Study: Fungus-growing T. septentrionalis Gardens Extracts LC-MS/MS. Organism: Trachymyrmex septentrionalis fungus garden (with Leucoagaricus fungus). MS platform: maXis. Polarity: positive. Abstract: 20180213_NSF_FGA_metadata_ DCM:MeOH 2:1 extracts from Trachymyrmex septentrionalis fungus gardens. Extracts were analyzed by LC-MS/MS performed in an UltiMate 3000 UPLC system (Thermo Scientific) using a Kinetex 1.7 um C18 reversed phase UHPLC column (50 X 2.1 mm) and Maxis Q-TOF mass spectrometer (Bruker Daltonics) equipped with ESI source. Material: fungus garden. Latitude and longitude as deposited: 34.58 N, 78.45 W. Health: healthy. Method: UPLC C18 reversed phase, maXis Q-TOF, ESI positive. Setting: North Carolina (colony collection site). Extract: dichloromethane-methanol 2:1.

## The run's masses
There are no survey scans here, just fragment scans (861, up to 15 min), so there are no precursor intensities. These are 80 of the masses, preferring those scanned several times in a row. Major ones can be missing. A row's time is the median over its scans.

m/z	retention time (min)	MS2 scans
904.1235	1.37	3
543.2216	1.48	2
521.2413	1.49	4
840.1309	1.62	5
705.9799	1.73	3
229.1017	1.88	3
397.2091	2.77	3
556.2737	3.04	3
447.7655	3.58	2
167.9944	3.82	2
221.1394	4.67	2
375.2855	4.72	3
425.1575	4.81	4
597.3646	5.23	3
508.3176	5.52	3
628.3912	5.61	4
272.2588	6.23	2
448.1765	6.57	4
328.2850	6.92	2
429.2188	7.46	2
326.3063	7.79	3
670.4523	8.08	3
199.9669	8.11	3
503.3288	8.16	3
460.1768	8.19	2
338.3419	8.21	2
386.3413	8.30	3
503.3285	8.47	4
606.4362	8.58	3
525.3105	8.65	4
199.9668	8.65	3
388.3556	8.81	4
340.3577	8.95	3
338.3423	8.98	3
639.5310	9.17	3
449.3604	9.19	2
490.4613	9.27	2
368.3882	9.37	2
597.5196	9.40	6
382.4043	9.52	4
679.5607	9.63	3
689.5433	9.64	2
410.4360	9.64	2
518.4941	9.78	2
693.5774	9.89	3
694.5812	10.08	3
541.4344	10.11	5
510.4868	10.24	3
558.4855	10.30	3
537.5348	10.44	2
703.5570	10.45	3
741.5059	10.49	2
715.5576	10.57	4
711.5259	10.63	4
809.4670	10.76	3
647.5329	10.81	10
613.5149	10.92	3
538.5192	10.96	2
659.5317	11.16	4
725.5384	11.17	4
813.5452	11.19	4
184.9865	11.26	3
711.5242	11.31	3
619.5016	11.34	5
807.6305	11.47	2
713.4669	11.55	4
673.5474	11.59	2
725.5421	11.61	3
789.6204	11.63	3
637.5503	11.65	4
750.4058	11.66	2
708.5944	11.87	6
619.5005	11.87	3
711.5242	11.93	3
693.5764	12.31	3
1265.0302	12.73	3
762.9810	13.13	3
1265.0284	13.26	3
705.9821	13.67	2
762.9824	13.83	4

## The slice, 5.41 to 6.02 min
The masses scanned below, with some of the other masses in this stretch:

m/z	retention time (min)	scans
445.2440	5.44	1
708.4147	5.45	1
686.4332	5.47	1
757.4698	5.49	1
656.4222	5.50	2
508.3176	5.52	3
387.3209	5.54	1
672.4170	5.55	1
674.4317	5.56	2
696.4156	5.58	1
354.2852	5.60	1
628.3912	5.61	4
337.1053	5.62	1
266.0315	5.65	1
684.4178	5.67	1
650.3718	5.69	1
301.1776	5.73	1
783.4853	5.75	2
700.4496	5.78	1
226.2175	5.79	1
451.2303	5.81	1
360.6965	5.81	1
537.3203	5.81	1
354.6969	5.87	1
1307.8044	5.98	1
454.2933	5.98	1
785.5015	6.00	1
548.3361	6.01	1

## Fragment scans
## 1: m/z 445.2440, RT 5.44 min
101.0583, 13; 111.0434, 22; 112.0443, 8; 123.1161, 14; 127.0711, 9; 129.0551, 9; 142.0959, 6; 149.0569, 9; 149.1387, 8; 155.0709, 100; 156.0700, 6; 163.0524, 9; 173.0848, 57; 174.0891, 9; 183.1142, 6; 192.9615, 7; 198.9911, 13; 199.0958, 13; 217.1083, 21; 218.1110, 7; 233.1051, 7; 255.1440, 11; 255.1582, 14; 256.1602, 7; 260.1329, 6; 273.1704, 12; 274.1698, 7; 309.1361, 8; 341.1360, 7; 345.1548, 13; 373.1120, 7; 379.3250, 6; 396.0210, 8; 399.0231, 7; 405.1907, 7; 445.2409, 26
By mass alone: 149.1387 C5H17N4O+.

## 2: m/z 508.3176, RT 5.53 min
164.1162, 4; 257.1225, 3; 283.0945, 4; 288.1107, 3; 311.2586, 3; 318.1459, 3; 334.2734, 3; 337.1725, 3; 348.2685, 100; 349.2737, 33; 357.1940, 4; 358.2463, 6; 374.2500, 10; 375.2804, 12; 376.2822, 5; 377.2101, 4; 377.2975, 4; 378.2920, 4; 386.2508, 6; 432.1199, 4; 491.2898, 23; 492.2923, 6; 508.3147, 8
Losses from the precursor: NH3 to 491.2898. Candidate ion formulas, none certain: C30H42N3O4+, score 0.48.

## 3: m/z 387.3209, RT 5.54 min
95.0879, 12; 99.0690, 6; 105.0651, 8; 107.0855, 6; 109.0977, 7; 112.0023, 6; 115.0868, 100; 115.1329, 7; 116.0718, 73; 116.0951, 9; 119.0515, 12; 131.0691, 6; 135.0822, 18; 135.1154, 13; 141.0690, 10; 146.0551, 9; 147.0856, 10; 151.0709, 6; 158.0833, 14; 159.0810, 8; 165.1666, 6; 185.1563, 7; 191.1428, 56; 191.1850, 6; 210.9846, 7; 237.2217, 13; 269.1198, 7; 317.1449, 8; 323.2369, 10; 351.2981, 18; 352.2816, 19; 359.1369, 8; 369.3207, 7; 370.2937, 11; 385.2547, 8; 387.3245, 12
C21H43N2O4+; most likely C21H42N2O4 as [M+H]+. No structure assigned. Confidence 0.80.
Fragment ions: m/z 105.0651 C3H9N2O2+; m/z 107.0855 C8H11+; m/z 112.0023 C4H2NO3+; m/z 115.0868 C5H11N2O+; m/z 116.0718 C5H10NO2+; m/z 141.0690 C11H9+; m/z 151.0709 C4H11N2O4+; m/z 159.0810 C11H11O+; m/z 191.1428 C13H19O+; m/z 237.2217 C16H29O+; m/z 370.2937 C21H40NO4+ loss of NH3; m/z 387.3245 C21H43N2O4+ (precursor)

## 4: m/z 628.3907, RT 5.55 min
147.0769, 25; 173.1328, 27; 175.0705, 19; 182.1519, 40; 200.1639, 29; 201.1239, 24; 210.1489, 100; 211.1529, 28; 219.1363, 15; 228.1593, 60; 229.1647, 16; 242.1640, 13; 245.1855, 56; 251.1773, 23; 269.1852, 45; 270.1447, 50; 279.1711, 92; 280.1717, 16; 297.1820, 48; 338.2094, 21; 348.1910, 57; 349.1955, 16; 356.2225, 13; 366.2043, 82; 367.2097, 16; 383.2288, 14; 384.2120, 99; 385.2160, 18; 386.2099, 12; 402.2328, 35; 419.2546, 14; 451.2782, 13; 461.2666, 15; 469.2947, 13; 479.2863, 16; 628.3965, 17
C30H54N5O9+; most likely C30H53N5O9 as [M+H]+. No structure assigned. A better scan would help confirm this. Confidence 0.93.
Fragment ions: m/z 147.0769 C5H11N2O3+; m/z 173.1328 C13H17+; m/z 175.0705 C6H11N2O4+; m/z 200.1639 C11H22NO2+; m/z 201.1239 C9H17N2O3+; m/z 210.1489 C12H20NO2+; m/z 219.1363 C12H17N3O+•; m/z 228.1593 C12H22NO3+; m/z 242.1640 C15H20N3+; m/z 245.1855 C12H25N2O3+; m/z 251.1773 C14H23N2O2+; m/z 269.1852 C14H25N2O3+; m/z 270.1447 C12H20N3O4+; m/z 279.1711 C15H23N2O3+; m/z 297.1820 C15H25N2O4+; m/z 348.1910 C18H26N3O4+; m/z 356.2225 C19H32O6+•; m/z 366.2043 C18H28N3O5+; m/z 419.2546 C23H35N2O5+; m/z 479.2863 C24H39N4O6+; m/z 628.3965 C30H54N5O9+ (precursor)

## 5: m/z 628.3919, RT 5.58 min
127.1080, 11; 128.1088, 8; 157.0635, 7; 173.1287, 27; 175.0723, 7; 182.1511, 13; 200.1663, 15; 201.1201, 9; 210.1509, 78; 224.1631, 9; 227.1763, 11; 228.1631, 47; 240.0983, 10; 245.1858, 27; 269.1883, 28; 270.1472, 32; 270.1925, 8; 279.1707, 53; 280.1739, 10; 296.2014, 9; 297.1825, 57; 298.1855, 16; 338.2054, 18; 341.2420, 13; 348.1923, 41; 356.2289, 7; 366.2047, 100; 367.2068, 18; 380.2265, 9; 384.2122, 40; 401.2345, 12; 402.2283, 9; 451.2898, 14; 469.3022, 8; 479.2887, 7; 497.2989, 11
C30H54N5O9+; most likely C30H53N5O9 as [M+H]+. No structure assigned. Confidence 0.91.
Fragment ions: m/z 173.1287 C8H17N2O2+; m/z 175.0723 C6H11N2O4+; m/z 200.1663 C11H22NO2+; m/z 227.1763 C12H23N2O2+; m/z 228.1631 C15H20N2+•; m/z 240.0983 C10H14N3O4+; m/z 245.1858 C12H25N2O3+; m/z 279.1707 C15H23N2O3+; m/z 296.2014 C20H26NO+; m/z 297.1825 C15H25N2O4+; m/z 348.1923 C18H26N3O4+; m/z 366.2047 C18H28N3O5+; m/z 380.2265 C17H34NO8+; m/z 469.3022 C23H41N4O6+

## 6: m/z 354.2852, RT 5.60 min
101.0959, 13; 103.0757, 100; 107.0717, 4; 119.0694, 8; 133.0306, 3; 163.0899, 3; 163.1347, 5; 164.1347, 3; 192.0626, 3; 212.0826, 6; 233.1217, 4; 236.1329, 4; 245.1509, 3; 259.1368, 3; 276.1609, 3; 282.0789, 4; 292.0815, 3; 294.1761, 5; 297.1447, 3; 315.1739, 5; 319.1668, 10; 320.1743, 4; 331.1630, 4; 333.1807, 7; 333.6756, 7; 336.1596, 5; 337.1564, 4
Best ion formula, uncertain: C17H40NO6+. A better scan would help confirm this. Confidence 0.68.
Fragment ions: m/z 101.0959 C6H13O+; m/z 103.0757 C5H11O2+; m/z 119.0694 C5H11O3+
Possible structures for C17H36O6 [M+NH4]+ (probability): CCCCOCCOCCOCOCCOCCOCCCC (0.28); something else (0.72)

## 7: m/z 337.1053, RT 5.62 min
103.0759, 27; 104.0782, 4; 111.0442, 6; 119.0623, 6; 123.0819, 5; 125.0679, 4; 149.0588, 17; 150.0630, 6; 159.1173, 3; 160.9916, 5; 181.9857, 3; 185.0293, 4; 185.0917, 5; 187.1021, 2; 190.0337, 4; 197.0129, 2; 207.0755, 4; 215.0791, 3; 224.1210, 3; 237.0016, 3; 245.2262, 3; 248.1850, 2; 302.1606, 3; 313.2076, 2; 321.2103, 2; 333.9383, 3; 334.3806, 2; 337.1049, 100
Best ion formula, uncertain: C18H18NaO5+. A better scan would help confirm this.

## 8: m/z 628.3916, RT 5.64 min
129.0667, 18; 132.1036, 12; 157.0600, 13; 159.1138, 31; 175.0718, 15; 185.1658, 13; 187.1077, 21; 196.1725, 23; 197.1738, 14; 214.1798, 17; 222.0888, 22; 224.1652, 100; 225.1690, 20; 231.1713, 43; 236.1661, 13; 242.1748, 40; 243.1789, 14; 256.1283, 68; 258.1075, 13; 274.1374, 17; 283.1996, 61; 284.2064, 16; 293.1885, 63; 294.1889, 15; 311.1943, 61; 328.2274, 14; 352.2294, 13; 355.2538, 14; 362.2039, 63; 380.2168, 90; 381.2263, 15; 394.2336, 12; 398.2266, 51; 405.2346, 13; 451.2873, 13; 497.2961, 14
Best ion formula, uncertain: C30H54N5O9+. Confidence 0.60.
Fragment ions: m/z 129.0667 C5H9N2O2+; m/z 157.0600 C6H9N2O3+; m/z 159.1138 C7H15N2O2+; m/z 175.0718 C6H11N2O4+; m/z 185.1658 C10H21N2O+; m/z 187.1077 C8H15N2O3+; m/z 214.1798 C12H24NO2+; m/z 224.1652 C13H22NO2+; m/z 231.1713 C11H23N2O3+; m/z 236.1661 C14H22NO2+; m/z 242.1748 C13H24NO3+; m/z 256.1283 C11H18N3O4+; m/z 258.1075 C10H16N3O5+; m/z 274.1374 C6H20N5O7+; m/z 284.2064 C13H26N5O2+; m/z 328.2274 C21H30NO2+; m/z 355.2538 C14H35N4O6+; m/z 362.2039 C14H28N5O6+; m/z 394.2336 C20H32N3O5+; m/z 405.2346 C17H33N4O7+; m/z 497.2961 C24H41N4O7+
Possible structures for C30H53N5O9 [M+H]+ (probability): Stephensiolide C, CCCCCCCCCC(=O)NC1C(=O)NC(CO)C(=O)NC(CO)C(=O)NC(C(C)C)C(=O)NC(C(C)C)C(=O)OC1C (0.09); CCCCCCCCC(=O)NC1C(=O)NC(CO)C(=O)NC(CO)C(=O)NC(C(C)C)C(=O)NC(C(C)CC)C(=O)OC1C (in silico) (0.04); something else (0.87)

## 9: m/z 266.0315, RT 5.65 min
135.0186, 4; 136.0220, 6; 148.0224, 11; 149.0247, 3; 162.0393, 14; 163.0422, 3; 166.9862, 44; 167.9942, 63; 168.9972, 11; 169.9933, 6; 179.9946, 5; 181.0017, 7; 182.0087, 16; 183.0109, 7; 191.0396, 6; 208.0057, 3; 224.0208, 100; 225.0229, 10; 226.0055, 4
Likely 3-(1,3-Benzothiazol-2-ylthio)pentane-2,4-dione, CC(=O)C(Sc1nc2ccccc2s1)C(C)=O (C12H11NO2S2, [M+H]+). Confidence 0.73.
Fragment ions: m/z 136.0220 C7H6NS+; m/z 148.0224 C8H6NS+; m/z 166.9862 C7H5NS2+•; m/z 167.9942 C7H6NS2+ loss of C5H6O2; m/z 179.9946 C8H6NS2+ loss of C4H6O2; m/z 182.0087 C8H8NS2+ loss of C4H4O2; m/z 224.0208 C10H10NOS2+ loss of C2H2O
Possible structures for C12H11NO2S2 [M+H]+ (probability): 3-(1,3-Benzothiazol-2-ylthio)pentane-2,4-dione, CC(=O)C(Sc1nc2ccccc2s1)C(C)=O (0.73); something else (0.27)

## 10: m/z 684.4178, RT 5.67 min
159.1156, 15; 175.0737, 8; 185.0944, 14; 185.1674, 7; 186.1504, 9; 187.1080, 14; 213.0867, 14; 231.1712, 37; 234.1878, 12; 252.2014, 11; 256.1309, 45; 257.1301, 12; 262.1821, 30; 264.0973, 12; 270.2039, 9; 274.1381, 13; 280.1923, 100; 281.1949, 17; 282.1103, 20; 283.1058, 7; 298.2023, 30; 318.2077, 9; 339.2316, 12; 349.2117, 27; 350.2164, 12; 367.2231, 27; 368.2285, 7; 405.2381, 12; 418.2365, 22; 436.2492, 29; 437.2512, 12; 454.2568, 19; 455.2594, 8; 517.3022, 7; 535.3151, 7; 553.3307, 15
Not annotated.

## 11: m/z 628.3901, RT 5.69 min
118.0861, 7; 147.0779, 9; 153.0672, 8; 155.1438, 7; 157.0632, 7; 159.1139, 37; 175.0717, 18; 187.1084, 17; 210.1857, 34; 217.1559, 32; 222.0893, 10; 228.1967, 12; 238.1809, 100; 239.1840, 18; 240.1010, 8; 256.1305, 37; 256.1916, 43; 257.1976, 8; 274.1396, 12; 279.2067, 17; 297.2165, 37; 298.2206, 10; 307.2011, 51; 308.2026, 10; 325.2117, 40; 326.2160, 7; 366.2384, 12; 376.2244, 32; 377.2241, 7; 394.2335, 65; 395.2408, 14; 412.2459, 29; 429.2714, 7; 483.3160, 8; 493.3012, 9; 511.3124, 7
Best ion formula, uncertain: C30H54N5O9+. Confidence 0.65.
Fragment ions: m/z 118.0861 C5H12NO2+; m/z 153.0672 C7H9N2O2+; m/z 155.1438 C10H19O+; m/z 159.1139 C7H15N2O2+; m/z 175.0717 C6H11N2O4+; m/z 187.1084 C8H15N2O3+; m/z 210.1857 C13H24NO+; m/z 217.1559 C10H21N2O3+; m/z 228.1967 C13H26NO2+; m/z 238.1809 C14H24NO2+; m/z 240.1010 C15H14NO2+; m/z 256.1305 C11H18N3O4+; m/z 256.1916 C14H26NO3+; m/z 274.1396 C11H20N3O5+; m/z 279.2067 C16H27N2O2+; m/z 297.2165 C16H29N2O3+; m/z 307.2011 C17H27N2O3+; m/z 325.2117 C17H29N2O4+; m/z 366.2384 C19H32N3O4+; m/z 376.2244 C20H30N3O4+; m/z 394.2335 C20H32N3O5+; m/z 412.2459 C20H34N3O6+; m/z 429.2714 C20H37N4O6+; m/z 483.3160 C24H43N4O6+; m/z 493.3012 C25H41N4O6+; m/z 511.3124 C25H43N4O7+
Possible structures for C30H53N5O9 [M+H]+ (probability): Stephensiolide C, CCCCCCCCCC(=O)NC1C(=O)NC(CO)C(=O)NC(CO)C(=O)NC(C(C)C)C(=O)NC(C(C)C)C(=O)OC1C (0.47); something else (0.53)

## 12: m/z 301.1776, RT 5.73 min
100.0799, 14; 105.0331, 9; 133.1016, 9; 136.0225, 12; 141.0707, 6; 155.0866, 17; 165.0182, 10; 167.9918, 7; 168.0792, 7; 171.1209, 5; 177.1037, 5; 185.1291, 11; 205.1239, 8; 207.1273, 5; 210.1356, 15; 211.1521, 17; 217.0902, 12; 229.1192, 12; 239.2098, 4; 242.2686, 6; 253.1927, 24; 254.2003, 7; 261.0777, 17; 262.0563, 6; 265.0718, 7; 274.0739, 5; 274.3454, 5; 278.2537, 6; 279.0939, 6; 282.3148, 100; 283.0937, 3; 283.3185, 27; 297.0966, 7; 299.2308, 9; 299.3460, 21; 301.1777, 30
Best ion formula, uncertain: C17H26NaO3+. Another ion of the same compound would help confirm this. Some main peaks are unassigned, so the spectrum may be mixed.

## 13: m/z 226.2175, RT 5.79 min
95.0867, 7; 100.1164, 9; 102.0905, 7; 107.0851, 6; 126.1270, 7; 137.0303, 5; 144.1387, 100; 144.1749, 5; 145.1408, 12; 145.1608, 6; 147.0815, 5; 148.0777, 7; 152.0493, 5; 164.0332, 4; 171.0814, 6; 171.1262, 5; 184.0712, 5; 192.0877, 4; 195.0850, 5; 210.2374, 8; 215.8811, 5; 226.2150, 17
C14H28NO+; most likely C14H27NO as [M+H]+. No structure assigned. A better scan would help confirm this. Confidence 0.80.
Fragment ions: m/z 95.0867 C7H11+; m/z 102.0905 C5H12NO+; m/z 107.0851 C8H11+; m/z 126.1270 C8H16N+; m/z 144.1387 C8H18NO+ loss of C6H10; m/z 144.1749 C9H22N+ loss of C5H6O; m/z 226.2150 C14H28NO+ (precursor)
Possible structures for C14H27NO [M+H]+ (probability): N-(cyclopentylmethyl)octanamide, CCCCCCCC(=O)NCC1CCCC1 (0.10); N-cyclohexyloctanamide, CCCCCCCC(=O)NC1CCCCC1 (0.04); something else (0.86)

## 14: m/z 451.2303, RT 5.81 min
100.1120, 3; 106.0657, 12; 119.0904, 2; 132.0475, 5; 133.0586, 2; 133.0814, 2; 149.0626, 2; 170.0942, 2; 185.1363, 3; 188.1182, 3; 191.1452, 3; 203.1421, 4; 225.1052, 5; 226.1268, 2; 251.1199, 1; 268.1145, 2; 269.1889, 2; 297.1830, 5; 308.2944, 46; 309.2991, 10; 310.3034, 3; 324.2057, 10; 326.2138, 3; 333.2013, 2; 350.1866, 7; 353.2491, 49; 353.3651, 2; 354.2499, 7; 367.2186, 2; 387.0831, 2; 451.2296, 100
By mass alone: 106.0657 C7H8N+, 100.1120 C6H14N+.

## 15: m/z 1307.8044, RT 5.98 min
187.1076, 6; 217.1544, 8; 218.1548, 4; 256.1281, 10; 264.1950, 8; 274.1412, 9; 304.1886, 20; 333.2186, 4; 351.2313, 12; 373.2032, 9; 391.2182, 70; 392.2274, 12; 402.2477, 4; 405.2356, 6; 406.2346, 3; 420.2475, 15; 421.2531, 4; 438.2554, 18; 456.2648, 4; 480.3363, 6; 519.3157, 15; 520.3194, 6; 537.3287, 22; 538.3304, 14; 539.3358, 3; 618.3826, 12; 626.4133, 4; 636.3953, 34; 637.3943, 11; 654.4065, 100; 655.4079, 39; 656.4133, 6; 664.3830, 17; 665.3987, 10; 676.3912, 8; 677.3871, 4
Best ion formula, uncertain: C64H111N10O18+. Another ion of the same compound would help confirm this. Some main peaks are unassigned, so the spectrum may be mixed.

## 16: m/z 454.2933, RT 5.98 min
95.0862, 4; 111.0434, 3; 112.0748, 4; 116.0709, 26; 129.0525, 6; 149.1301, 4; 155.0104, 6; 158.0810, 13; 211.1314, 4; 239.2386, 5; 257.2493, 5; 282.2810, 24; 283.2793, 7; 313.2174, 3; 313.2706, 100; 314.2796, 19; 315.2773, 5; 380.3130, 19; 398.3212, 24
Level 3: LPE 16:0 | C21H44NO7P | [M+H]+.
Fragment ions: m/z 116.0709 C5H10NO2+; m/z 155.0104 C3H8O5P+; m/z 158.0810 C7H12NO3+; m/z 211.1314 C12H19O3+; m/z 239.2386 C16H31O+; m/z 257.2493 C16H33O2+; m/z 282.2810 C18H36NO+

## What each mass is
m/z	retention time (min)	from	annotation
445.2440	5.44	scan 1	unknown
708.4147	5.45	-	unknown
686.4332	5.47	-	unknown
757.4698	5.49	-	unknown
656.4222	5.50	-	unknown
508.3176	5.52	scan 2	unknown
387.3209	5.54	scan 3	probably C21H42N2O4 [M+H]+
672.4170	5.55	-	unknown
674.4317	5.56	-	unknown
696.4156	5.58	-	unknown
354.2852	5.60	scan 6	tentatively C17H40NO6+
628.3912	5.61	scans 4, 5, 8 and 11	probably C30H53N5O9 [M+H]+
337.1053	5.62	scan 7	tentatively C18H18NaO5+
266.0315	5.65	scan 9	likely 3-(1,3-Benzothiazol-2-ylthio)pentane-2,4-dione, C12H11NO2S2 [M+H]+, usually a lab contaminant
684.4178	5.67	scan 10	unknown
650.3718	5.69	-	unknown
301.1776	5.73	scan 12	tentatively C17H26NaO3+ (the spectrum may be mixed)
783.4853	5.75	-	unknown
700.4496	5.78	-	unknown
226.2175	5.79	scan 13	probably C14H27NO [M+H]+
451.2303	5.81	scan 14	unknown
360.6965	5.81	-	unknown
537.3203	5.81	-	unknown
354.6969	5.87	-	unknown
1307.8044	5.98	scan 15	tentatively C64H111N10O18+ (the spectrum may be mixed)
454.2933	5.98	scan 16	LPE 16:0, C21H44NO7P [M+H]+
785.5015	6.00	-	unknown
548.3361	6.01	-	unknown